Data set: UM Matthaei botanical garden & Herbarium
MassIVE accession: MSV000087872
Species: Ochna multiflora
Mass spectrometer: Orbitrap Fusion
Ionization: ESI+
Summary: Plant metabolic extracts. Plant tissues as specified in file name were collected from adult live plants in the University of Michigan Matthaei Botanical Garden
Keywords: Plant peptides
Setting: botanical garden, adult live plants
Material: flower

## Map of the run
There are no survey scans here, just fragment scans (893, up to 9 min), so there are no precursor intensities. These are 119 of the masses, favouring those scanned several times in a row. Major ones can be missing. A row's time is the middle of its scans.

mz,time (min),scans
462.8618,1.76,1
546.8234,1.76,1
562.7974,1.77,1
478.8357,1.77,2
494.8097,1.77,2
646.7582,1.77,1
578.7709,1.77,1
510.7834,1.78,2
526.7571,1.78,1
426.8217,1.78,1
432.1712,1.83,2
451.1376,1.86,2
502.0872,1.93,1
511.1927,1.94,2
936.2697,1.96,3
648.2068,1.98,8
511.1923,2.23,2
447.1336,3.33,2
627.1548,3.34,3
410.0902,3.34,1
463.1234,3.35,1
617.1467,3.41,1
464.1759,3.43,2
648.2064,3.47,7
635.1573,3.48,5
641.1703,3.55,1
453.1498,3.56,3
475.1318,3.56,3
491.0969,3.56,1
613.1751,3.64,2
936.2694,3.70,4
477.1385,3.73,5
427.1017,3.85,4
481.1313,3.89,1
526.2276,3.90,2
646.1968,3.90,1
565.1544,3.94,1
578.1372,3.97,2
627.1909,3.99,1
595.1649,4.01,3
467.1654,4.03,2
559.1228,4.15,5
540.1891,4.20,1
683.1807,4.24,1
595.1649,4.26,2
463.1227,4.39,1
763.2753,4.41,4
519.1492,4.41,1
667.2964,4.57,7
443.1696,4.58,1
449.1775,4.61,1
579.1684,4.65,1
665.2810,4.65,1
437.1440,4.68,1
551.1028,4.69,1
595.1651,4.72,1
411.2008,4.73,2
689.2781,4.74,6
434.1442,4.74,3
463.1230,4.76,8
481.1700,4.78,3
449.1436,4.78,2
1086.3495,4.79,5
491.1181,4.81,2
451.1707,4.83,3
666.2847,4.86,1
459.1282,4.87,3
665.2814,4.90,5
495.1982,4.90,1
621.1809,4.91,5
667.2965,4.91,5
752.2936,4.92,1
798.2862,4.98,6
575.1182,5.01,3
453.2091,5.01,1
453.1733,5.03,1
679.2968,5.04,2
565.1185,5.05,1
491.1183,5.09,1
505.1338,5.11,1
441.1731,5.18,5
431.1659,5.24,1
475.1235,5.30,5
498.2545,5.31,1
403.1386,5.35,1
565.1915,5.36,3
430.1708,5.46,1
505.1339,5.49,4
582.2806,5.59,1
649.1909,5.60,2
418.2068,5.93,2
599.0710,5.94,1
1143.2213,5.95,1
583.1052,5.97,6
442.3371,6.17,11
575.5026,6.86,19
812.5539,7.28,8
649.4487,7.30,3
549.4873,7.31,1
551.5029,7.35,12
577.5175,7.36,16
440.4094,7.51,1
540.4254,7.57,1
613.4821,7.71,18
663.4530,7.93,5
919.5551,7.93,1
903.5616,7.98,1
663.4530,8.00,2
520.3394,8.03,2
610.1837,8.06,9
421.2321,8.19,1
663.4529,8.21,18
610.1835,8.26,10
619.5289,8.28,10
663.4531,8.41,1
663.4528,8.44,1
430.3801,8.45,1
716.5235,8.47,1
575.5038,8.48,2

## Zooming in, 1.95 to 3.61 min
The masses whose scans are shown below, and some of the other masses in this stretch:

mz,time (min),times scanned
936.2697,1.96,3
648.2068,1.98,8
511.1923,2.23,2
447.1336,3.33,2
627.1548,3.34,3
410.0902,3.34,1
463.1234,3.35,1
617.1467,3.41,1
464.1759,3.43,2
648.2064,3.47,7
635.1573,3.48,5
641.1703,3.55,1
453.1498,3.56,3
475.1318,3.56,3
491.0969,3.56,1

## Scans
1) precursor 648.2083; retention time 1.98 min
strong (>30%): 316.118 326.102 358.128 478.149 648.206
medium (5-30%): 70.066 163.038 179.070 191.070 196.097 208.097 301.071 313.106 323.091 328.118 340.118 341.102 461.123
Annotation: Likely formula C34H33NO12 ([M+H]+, ion C34H34NO12+). Estimated probability 0.93.
Assigned peaks:
- 70.066 C4H8N+
- 163.038 C9H7O3+
- 179.070 C10H11O3+
- 191.070 C11H11O3+
- 196.097 C10H14NO3+
- 208.097 C11H14NO3+
- 301.071 C16H13O6+
- 313.106 C18H17O5+
- 316.118 C17H18NO5+
- 323.091 C19H15O5+
- 326.102 C18H16NO5+
- 328.118 C18H18NO5+
- 340.118 C19H18NO5+
- 341.102 C19H17O6+
- 358.128 C19H20NO6+
- 461.123 C26H21O8+
- 478.149 C26H24NO8+
- 648.206 C34H34NO12+ (precursor)

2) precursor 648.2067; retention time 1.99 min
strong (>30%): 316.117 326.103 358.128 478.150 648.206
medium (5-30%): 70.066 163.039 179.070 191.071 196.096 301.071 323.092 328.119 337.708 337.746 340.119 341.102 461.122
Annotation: Likely formula C34H33NO12 ([M+H]+, ion C34H34NO12+). Estimated probability 0.93.
Assigned peaks:
- 70.066 C4H8N+
- 163.039 C9H7O3+
- 179.070 C10H11O3+
- 191.071 C11H11O3+
- 196.096 C10H14NO3+
- 301.071 C16H13O6+
- 316.117 C17H18NO5+
- 323.092 C19H15O5+
- 326.103 C18H16NO5+
- 328.119 C18H18NO5+
- 340.119 C19H18NO5+
- 341.102 C19H17O6+
- 358.128 C19H20NO6+
- 461.122 C26H21O8+
- 478.150 C26H24NO8+
- 648.206 C34H34NO12+ (precursor)

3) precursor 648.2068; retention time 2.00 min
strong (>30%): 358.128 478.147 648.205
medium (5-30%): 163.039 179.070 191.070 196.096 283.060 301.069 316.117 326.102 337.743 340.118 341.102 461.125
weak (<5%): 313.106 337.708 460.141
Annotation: Likely formula C34H33NO12 ([M+H]+, ion C34H34NO12+). Estimated probability 0.90.
Assigned peaks:
- 163.039 C9H7O3+
- 179.070 C10H11O3+
- 191.070 C11H11O3+
- 196.096 C10H14NO3+
- 283.060 C16H11O5+
- 316.117 C17H18NO5+
- 326.102 C18H16NO5+
- 340.118 C19H18NO5+
- 341.102 C19H17O6+
- 358.128 C19H20NO6+
- 460.141 C26H22NO7+
- 461.125 C26H21O8+
- 478.147 C23H26O11+•
- 648.205 C34H34NO12+ (precursor)

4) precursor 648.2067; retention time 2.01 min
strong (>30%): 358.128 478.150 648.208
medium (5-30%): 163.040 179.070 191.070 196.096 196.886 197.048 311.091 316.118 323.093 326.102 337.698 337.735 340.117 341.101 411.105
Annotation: Likely formula C34H33NO12 ([M+H]+, ion C34H34NO12+). Estimated probability 0.89.
Assigned peaks:
- 163.040 C9H7O3+
- 179.070 C10H11O3+
- 191.070 C11H11O3+
- 311.091 C18H15O5+
- 316.118 C17H18NO5+
- 323.093 C19H15O5+
- 326.102 C18H16NO5+
- 340.117 C19H18NO5+
- 341.101 C19H17O6+
- 358.128 C19H20NO6+
- 478.150 C26H24NO8+
- 648.208 C34H34NO12+ (precursor)

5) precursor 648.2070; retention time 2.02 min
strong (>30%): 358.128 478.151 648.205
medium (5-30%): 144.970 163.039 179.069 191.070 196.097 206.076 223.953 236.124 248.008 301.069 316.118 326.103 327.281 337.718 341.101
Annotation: Likely formula C34H33NO12 ([M+H]+, ion C34H34NO12+). Estimated probability 0.88.
Assigned peaks:
- 163.039 C9H7O3+
- 191.070 C11H11O3+
- 196.097 C10H14NO3+
- 316.118 C17H18NO5+
- 326.103 C18H16NO5+
- 341.101 C19H17O6+
- 358.128 C19H20NO6+
- 478.151 C26H24NO8+
- 648.205 C34H34NO12+ (precursor)

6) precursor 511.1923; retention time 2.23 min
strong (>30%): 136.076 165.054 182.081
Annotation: Candidate ion formulas, none certain: C23H31N2O11+, score 0.45.

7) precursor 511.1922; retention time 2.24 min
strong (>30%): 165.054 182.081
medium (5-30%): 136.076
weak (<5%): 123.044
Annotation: Candidate ion formulas, none certain: C23H31N2O11+, score 0.40.

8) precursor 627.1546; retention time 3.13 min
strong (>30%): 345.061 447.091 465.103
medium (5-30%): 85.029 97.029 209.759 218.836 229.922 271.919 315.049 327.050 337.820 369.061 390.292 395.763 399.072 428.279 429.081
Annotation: Likely formula C27H30O17 ([M+H]+, ion C27H31O17+). Estimated probability 0.95.
Assigned peaks:
- 85.029 C4H5O2+
- 97.029 C5H5O2+
- 315.049 C16H11O7+
- 327.050 C17H11O7+
- 345.061 C17H13O8+
- 369.061 C19H13O8+
- 399.072 C20H15O9+
- 429.081 C21H17O10+
- 447.091 C21H19O11+
- 465.103 C21H21O12+

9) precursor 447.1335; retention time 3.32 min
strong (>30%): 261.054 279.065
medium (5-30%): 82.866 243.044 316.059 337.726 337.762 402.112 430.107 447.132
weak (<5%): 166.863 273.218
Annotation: Neutral losses: NH3 to 430.107, CH3NO to 402.112. Candidate ion formulas, none certain: C20H23N4O6S+, score 0.83. Assuming C20H23N4O6S+: assigned ions: 430.107 C20H20N3O6S+, 402.112 C19H20N3O5S+, 316.059 C11H14N3O6S+.

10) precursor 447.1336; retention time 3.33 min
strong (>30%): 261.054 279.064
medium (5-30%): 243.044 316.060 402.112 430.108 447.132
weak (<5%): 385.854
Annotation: Neutral losses: NH3 to 430.108, CH3NO to 402.112. Candidate ion formulas, none certain: C20H23N4O6S+, score 0.52; C28H19N2O4+, score 0.44. Assuming C20H23N4O6S+: peaks explained: 430.108 C20H20N3O6S+, 402.112 C19H20N3O5S+.

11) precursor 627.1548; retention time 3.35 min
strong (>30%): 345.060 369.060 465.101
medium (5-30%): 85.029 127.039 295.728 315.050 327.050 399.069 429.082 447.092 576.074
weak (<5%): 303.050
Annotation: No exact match. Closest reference: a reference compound, O=c1cc(-c2ccc(O)c(O)c2)oc2c(C3OC(CO)C(O)C(O)C3OC3OC(CO)C(O)C(O)C3O)c(O)cc(O)c12 ([M+H]+ 611.1607), shifted by +15.9949 (+O). So [M+H]+ of C27H30O17. Most simply an extra oxygen (hydroxylated or oxidized form), position undetermined. The scaffold is a hypothesis.
Assigned peaks:
- 85.029 C4H5O2+
- 127.039 C6H7O3+
- 303.050 C15H11O7+
- 315.050 C16H11O7+
- 327.050 C17H11O7+
- 345.060 C17H13O8+
- 369.060 C19H13O8+
- 429.082 C21H17O10+
- 447.092 C21H19O11+
- 465.101 C21H21O12+

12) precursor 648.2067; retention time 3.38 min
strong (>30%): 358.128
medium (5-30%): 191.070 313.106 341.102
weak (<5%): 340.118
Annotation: Likely formula C34H33NO12 ([M+H]+, ion C34H34NO12+). Estimated probability 0.72.
Assigned peaks:
- 191.070 C11H11O3+
- 313.106 C18H17O5+
- 340.118 C19H18NO5+
- 341.102 C19H17O6+
- 358.128 C19H20NO6+

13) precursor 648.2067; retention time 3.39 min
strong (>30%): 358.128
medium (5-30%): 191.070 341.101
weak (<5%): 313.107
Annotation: Likely formula C34H33NO12 ([M+H]+, ion C34H34NO12+). Estimated probability 0.72.
Assigned peaks:
- 191.070 C11H11O3+
- 313.107 C18H17O5+
- 341.101 C19H17O6+
- 358.128 C19H20NO6+

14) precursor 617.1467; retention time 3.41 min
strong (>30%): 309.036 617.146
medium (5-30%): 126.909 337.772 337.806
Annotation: Best ion formula, uncertain: C27H30NaO15+. Estimated probability 0.88.
Assigned peaks:
- 309.036 C15H10NaO6+
- 617.146 C27H30NaO15+ (precursor)
Structure candidates for C27H30O15 [M+Na]+, most likely first:
- CC1OC(OC2C(Oc3ccc4c(=O)c(-c5ccc(O)c(O)c5O)coc4c3)OC(CO)C(O)C2O)C(O)C(O)C1O, p=27%
- none of these, p=73%

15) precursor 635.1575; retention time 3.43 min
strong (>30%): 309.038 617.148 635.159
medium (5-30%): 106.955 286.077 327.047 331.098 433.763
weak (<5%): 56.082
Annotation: Likely formula C27H32O16 ([M+Na]+, ion C27H32NaO16+). Estimated probability 0.84.
Assigned peaks:
- 309.038 C15H10NaO6+
- 327.047 C15H12NaO7+
- 331.098 C21H15O4+
- 617.148 C27H30NaO15+ (loss of H2O)
- 635.159 C27H32NaO16+ (precursor)

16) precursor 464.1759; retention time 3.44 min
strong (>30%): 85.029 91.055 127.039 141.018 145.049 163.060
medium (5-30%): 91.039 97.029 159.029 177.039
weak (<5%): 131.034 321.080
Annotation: Likely formula C19H26O12 ([M+NH4]+, ion C19H30NO12+). Estimated probability 1.00. Class: Organooxygen compounds.
Assigned peaks:
- 85.029 C4H5O2+
- 91.039 C3H7O3+
- 91.055 C7H7+
- 97.029 C5H5O2+
- 127.039 C6H7O3+
- 131.034 C5H7O4+
- 141.018 C6H5O4+
- 145.049 C6H9O4+
- 159.029 C6H7O5+
- 163.060 C6H11O5+
- 177.039 C6H9O6+

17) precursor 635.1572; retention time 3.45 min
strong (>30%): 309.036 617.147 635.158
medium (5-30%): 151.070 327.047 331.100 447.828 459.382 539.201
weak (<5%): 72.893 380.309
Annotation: Likely formula C27H32O16 ([M+Na]+, ion C27H32NaO16+). Estimated probability 0.84.
Assigned peaks:
- 309.036 C15H10NaO6+
- 327.047 C15H12NaO7+
- 331.100 C12H20NaO9+
- 617.147 C27H30NaO15+ (loss of H2O)
- 635.158 C27H32NaO16+ (precursor)

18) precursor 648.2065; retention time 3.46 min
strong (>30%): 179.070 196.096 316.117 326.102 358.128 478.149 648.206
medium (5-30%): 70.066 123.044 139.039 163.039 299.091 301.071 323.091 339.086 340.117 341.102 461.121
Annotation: Likely formula C34H33NO12 ([M+H]+, ion C34H34NO12+). Estimated probability 0.94.
Assigned peaks:
- 70.066 C4H8N+
- 123.044 C7H7O2+
- 139.039 C7H7O3+
- 163.039 C9H7O3+
- 179.070 C10H11O3+
- 196.096 C10H14NO3+
- 299.091 C17H15O5+
- 301.071 C16H13O6+
- 316.117 C17H18NO5+
- 323.091 C19H15O5+
- 326.102 C18H16NO5+
- 339.086 C19H15O6+
- 340.117 C19H18NO5+
- 341.102 C19H17O6+
- 358.128 C19H20NO6+
- 478.149 C26H24NO8+
- 648.206 C34H34NO12+ (precursor)

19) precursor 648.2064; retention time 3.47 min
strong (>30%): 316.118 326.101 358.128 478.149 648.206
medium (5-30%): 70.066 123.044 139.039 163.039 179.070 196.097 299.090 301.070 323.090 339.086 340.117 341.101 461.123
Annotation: Likely formula C34H33NO12 ([M+H]+, ion C34H34NO12+). Estimated probability 0.94.
Assigned peaks:
- 70.066 C4H8N+
- 123.044 C7H7O2+
- 139.039 C7H7O3+
- 163.039 C9H7O3+
- 179.070 C10H11O3+
- 196.097 C10H14NO3+
- 299.090 C17H15O5+
- 301.070 C16H13O6+
- 316.118 C17H18NO5+
- 323.090 C19H15O5+
- 326.101 C18H16NO5+
- 339.086 C19H15O6+
- 340.117 C19H18NO5+
- 341.101 C19H17O6+
- 358.128 C19H20NO6+
- 461.123 C26H21O8+
- 478.149 C26H24NO8+
- 648.206 C34H34NO12+ (precursor)

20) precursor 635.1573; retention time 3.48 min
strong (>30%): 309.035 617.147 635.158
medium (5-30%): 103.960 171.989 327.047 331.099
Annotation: Likely formula C27H32O16 ([M+Na]+, ion C27H32NaO16+). Estimated probability 0.85.
Assigned peaks:
- 327.047 C15H12NaO7+
- 331.099 C12H20NaO9+
- 617.147 C27H30NaO15+ (loss of H2O)
- 635.158 C27H32NaO16+ (precursor)

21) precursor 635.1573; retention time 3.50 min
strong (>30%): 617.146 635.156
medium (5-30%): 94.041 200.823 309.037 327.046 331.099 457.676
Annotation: Likely formula C27H32O16 ([M+Na]+, ion C27H32NaO16+). Estimated probability 0.84.
Assigned peaks:
- 94.041 C6H6O+•
- 309.037 C15H10NaO6+
- 327.046 C15H12NaO7+
- 331.099 C12H20NaO9+
- 617.146 C27H30NaO15+ (loss of H2O)
- 635.156 C27H32NaO16+ (precursor)

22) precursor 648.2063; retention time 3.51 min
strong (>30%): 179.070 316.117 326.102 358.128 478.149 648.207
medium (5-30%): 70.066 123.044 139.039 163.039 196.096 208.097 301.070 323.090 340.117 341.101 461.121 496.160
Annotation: Likely formula C34H33NO12 ([M+H]+, ion C34H34NO12+). Estimated probability 0.94.
Assigned peaks:
- 70.066 C4H8N+
- 123.044 C7H7O2+
- 139.039 C7H7O3+
- 163.039 C9H7O3+
- 179.070 C10H11O3+
- 196.096 C10H14NO3+
- 208.097 C11H14NO3+
- 301.070 C16H13O6+
- 316.117 C17H18NO5+
- 323.090 C19H15O5+
- 326.102 C18H16NO5+
- 340.117 C19H18NO5+
- 341.101 C19H17O6+
- 358.128 C19H20NO6+
- 461.121 C26H21O8+
- 478.149 C26H24NO8+
- 496.160 C26H26NO9+
- 648.207 C34H34NO12+ (precursor)

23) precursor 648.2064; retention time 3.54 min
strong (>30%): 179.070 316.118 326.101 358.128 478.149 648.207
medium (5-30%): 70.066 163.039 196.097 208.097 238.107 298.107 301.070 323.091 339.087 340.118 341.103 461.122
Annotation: Likely formula C34H33NO12 ([M+H]+, ion C34H34NO12+). Estimated probability 0.93.
Assigned peaks:
- 70.066 C4H8N+
- 163.039 C9H7O3+
- 179.070 C10H11O3+
- 196.097 C10H14NO3+
- 208.097 C11H14NO3+
- 238.107 C12H16NO4+
- 298.107 C17H16NO4+
- 301.070 C16H13O6+
- 316.118 C17H18NO5+
- 323.091 C19H15O5+
- 326.101 C18H16NO5+
- 339.087 C19H15O6+
- 340.118 C19H18NO5+
- 341.103 C19H17O6+
- 358.128 C19H20NO6+
- 461.122 C26H21O8+
- 478.149 C26H24NO8+
- 648.207 C34H34NO12+ (precursor)

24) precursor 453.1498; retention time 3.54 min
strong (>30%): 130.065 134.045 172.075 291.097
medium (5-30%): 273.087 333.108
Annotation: Likely formula C20H24N2O10 ([M+H]+, ion C20H25N2O10+). Estimated probability 0.98.
Assigned peaks:
- 130.065 C9H8N+
- 134.045 C4H8NO4+
- 172.075 C11H10NO+
- 273.087 C14H13N2O4+
- 291.097 C14H15N2O5+
- 333.108 C16H17N2O6+
Structure candidates for C20H24N2O10 [M+H]+, most likely first:
- O=C(O)CC(NC(=O)Cc1cn(C2OC(CO)C(O)C(O)C2O)c2ccccc12)C(=O)O (in silico), p=16%
- none of these, p=84%

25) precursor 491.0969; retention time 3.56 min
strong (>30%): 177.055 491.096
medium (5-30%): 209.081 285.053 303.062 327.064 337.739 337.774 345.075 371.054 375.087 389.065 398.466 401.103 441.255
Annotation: Candidate ion formulas, none certain: C24H20NaO10+, score 0.10.

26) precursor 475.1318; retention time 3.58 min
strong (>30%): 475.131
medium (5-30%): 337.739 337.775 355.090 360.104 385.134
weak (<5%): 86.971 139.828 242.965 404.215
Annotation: Comes out with scan 24, and together they fit one molecule, C20H24N2O10, as [M+H]+ there and [M+Na]+ here. The ion is then C20H24N2NaO10+.

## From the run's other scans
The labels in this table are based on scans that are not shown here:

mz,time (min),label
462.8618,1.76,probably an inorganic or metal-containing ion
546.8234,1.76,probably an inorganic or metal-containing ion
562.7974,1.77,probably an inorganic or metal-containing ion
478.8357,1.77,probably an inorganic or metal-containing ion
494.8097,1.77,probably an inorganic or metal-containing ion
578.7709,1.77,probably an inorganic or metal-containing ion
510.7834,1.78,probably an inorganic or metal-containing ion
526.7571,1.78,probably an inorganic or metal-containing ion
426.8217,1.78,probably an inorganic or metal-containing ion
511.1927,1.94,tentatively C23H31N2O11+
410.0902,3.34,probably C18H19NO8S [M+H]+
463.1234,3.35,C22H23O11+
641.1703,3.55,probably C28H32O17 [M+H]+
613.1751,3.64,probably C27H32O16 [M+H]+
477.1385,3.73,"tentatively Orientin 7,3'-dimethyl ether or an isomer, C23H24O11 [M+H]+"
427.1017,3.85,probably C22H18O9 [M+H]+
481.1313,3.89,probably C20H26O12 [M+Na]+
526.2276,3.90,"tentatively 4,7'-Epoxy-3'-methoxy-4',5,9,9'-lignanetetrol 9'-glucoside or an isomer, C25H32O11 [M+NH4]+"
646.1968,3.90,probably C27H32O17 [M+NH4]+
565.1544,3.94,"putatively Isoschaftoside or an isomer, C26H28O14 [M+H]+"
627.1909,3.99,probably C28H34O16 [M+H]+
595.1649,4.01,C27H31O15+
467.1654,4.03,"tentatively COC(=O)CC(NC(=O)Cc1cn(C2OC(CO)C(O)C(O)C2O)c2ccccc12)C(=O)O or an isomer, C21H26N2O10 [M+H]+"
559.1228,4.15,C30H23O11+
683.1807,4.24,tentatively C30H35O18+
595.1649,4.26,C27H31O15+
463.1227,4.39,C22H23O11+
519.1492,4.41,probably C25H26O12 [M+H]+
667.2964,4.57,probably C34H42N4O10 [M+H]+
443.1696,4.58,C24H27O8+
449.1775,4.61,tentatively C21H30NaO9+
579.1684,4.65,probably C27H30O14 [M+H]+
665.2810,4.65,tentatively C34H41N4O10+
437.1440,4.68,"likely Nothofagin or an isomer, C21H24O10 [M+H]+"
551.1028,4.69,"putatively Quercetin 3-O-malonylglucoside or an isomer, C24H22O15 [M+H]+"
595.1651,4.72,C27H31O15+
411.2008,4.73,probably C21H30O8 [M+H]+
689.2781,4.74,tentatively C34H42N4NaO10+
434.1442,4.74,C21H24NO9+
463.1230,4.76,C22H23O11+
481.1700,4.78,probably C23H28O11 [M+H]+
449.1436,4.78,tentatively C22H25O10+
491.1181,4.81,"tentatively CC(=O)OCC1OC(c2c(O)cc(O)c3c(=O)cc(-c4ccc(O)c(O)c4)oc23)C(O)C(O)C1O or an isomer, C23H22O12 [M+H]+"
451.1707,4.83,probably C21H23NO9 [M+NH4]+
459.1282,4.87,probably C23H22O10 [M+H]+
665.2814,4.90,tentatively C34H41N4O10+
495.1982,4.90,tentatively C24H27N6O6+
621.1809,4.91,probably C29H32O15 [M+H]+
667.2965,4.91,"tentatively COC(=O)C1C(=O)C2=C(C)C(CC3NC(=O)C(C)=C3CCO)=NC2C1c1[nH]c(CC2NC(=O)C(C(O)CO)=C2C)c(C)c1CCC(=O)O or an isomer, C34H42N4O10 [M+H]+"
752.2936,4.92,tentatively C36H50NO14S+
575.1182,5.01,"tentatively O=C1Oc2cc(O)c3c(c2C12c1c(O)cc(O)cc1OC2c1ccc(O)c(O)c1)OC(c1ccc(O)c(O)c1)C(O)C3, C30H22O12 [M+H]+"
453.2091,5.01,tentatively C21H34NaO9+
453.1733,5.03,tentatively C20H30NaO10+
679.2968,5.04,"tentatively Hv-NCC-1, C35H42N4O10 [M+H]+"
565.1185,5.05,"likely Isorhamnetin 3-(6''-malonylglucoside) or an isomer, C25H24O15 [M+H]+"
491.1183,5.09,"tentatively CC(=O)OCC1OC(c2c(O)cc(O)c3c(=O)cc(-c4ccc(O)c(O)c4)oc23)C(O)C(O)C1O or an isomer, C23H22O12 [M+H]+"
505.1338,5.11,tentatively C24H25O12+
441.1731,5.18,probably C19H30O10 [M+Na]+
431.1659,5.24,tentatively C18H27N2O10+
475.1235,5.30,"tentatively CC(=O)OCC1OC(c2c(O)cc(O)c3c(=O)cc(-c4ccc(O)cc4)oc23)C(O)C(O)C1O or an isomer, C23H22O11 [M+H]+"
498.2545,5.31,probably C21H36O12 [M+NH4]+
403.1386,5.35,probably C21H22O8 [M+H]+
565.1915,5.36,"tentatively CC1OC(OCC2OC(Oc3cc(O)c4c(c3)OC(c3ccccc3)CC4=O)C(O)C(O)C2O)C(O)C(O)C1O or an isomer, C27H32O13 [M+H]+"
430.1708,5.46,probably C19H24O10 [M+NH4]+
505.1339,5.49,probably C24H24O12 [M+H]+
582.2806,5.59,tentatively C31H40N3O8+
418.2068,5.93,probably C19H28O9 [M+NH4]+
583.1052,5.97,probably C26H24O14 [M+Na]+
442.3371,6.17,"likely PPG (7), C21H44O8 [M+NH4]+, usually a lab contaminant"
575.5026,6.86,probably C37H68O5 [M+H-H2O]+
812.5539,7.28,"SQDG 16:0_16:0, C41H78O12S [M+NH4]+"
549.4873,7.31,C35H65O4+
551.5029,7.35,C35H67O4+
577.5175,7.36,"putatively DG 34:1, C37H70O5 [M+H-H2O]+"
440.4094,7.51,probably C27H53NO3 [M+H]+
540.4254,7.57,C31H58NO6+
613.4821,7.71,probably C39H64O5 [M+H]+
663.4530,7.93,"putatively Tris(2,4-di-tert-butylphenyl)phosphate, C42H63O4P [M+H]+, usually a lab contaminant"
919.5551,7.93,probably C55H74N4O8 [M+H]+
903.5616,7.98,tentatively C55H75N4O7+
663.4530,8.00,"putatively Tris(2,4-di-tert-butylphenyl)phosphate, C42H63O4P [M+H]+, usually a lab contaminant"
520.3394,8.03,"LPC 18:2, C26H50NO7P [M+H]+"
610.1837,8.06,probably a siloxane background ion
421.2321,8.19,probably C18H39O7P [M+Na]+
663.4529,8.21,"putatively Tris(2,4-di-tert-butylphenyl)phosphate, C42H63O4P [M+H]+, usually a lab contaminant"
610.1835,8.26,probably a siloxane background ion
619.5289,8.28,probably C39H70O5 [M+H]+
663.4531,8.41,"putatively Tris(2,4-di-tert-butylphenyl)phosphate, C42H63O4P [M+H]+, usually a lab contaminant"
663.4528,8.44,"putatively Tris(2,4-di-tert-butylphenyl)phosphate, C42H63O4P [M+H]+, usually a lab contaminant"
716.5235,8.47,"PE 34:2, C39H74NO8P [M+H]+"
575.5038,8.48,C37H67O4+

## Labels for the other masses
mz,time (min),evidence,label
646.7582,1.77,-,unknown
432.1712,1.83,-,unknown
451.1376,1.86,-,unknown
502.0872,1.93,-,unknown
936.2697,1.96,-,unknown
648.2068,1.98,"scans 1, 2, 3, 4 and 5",probably C34H33NO12 [M+H]+
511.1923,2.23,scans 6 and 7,unknown
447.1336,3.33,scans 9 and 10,unknown
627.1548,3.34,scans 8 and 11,probably C27H30O17 [M+H]+
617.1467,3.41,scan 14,tentatively C27H30NaO15+
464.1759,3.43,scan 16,probably C19H26O12 [M+NH4]+
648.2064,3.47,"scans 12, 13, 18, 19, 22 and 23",probably C34H33NO12 [M+H]+
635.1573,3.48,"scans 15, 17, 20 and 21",probably C27H32O16 [M+Na]+
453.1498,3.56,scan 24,probably C20H24N2O10 [M+H]+
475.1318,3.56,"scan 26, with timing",probably [M+Na]+ of the molecule that gives 453.1498 (C20H24N2O10)
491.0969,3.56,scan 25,unknown
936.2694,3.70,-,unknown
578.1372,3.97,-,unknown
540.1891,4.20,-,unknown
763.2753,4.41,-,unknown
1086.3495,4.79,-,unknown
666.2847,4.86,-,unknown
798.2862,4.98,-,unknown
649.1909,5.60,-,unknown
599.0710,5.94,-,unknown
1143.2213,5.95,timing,probably [2M+Na]+ of the molecule that gives 583.1052 (C26H24O14)
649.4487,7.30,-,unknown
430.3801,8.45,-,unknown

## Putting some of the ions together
- At 3.56 min, 2 masses probably come from one molecule, C20H24N2O10: 453.1498 [M+H]+ and 475.1318 [M+Na]+.
- At 5.97 min, 2 masses probably come from one molecule, C26H24O14: 583.1052 [M+Na]+ and 1143.2213 [2M+Na]+.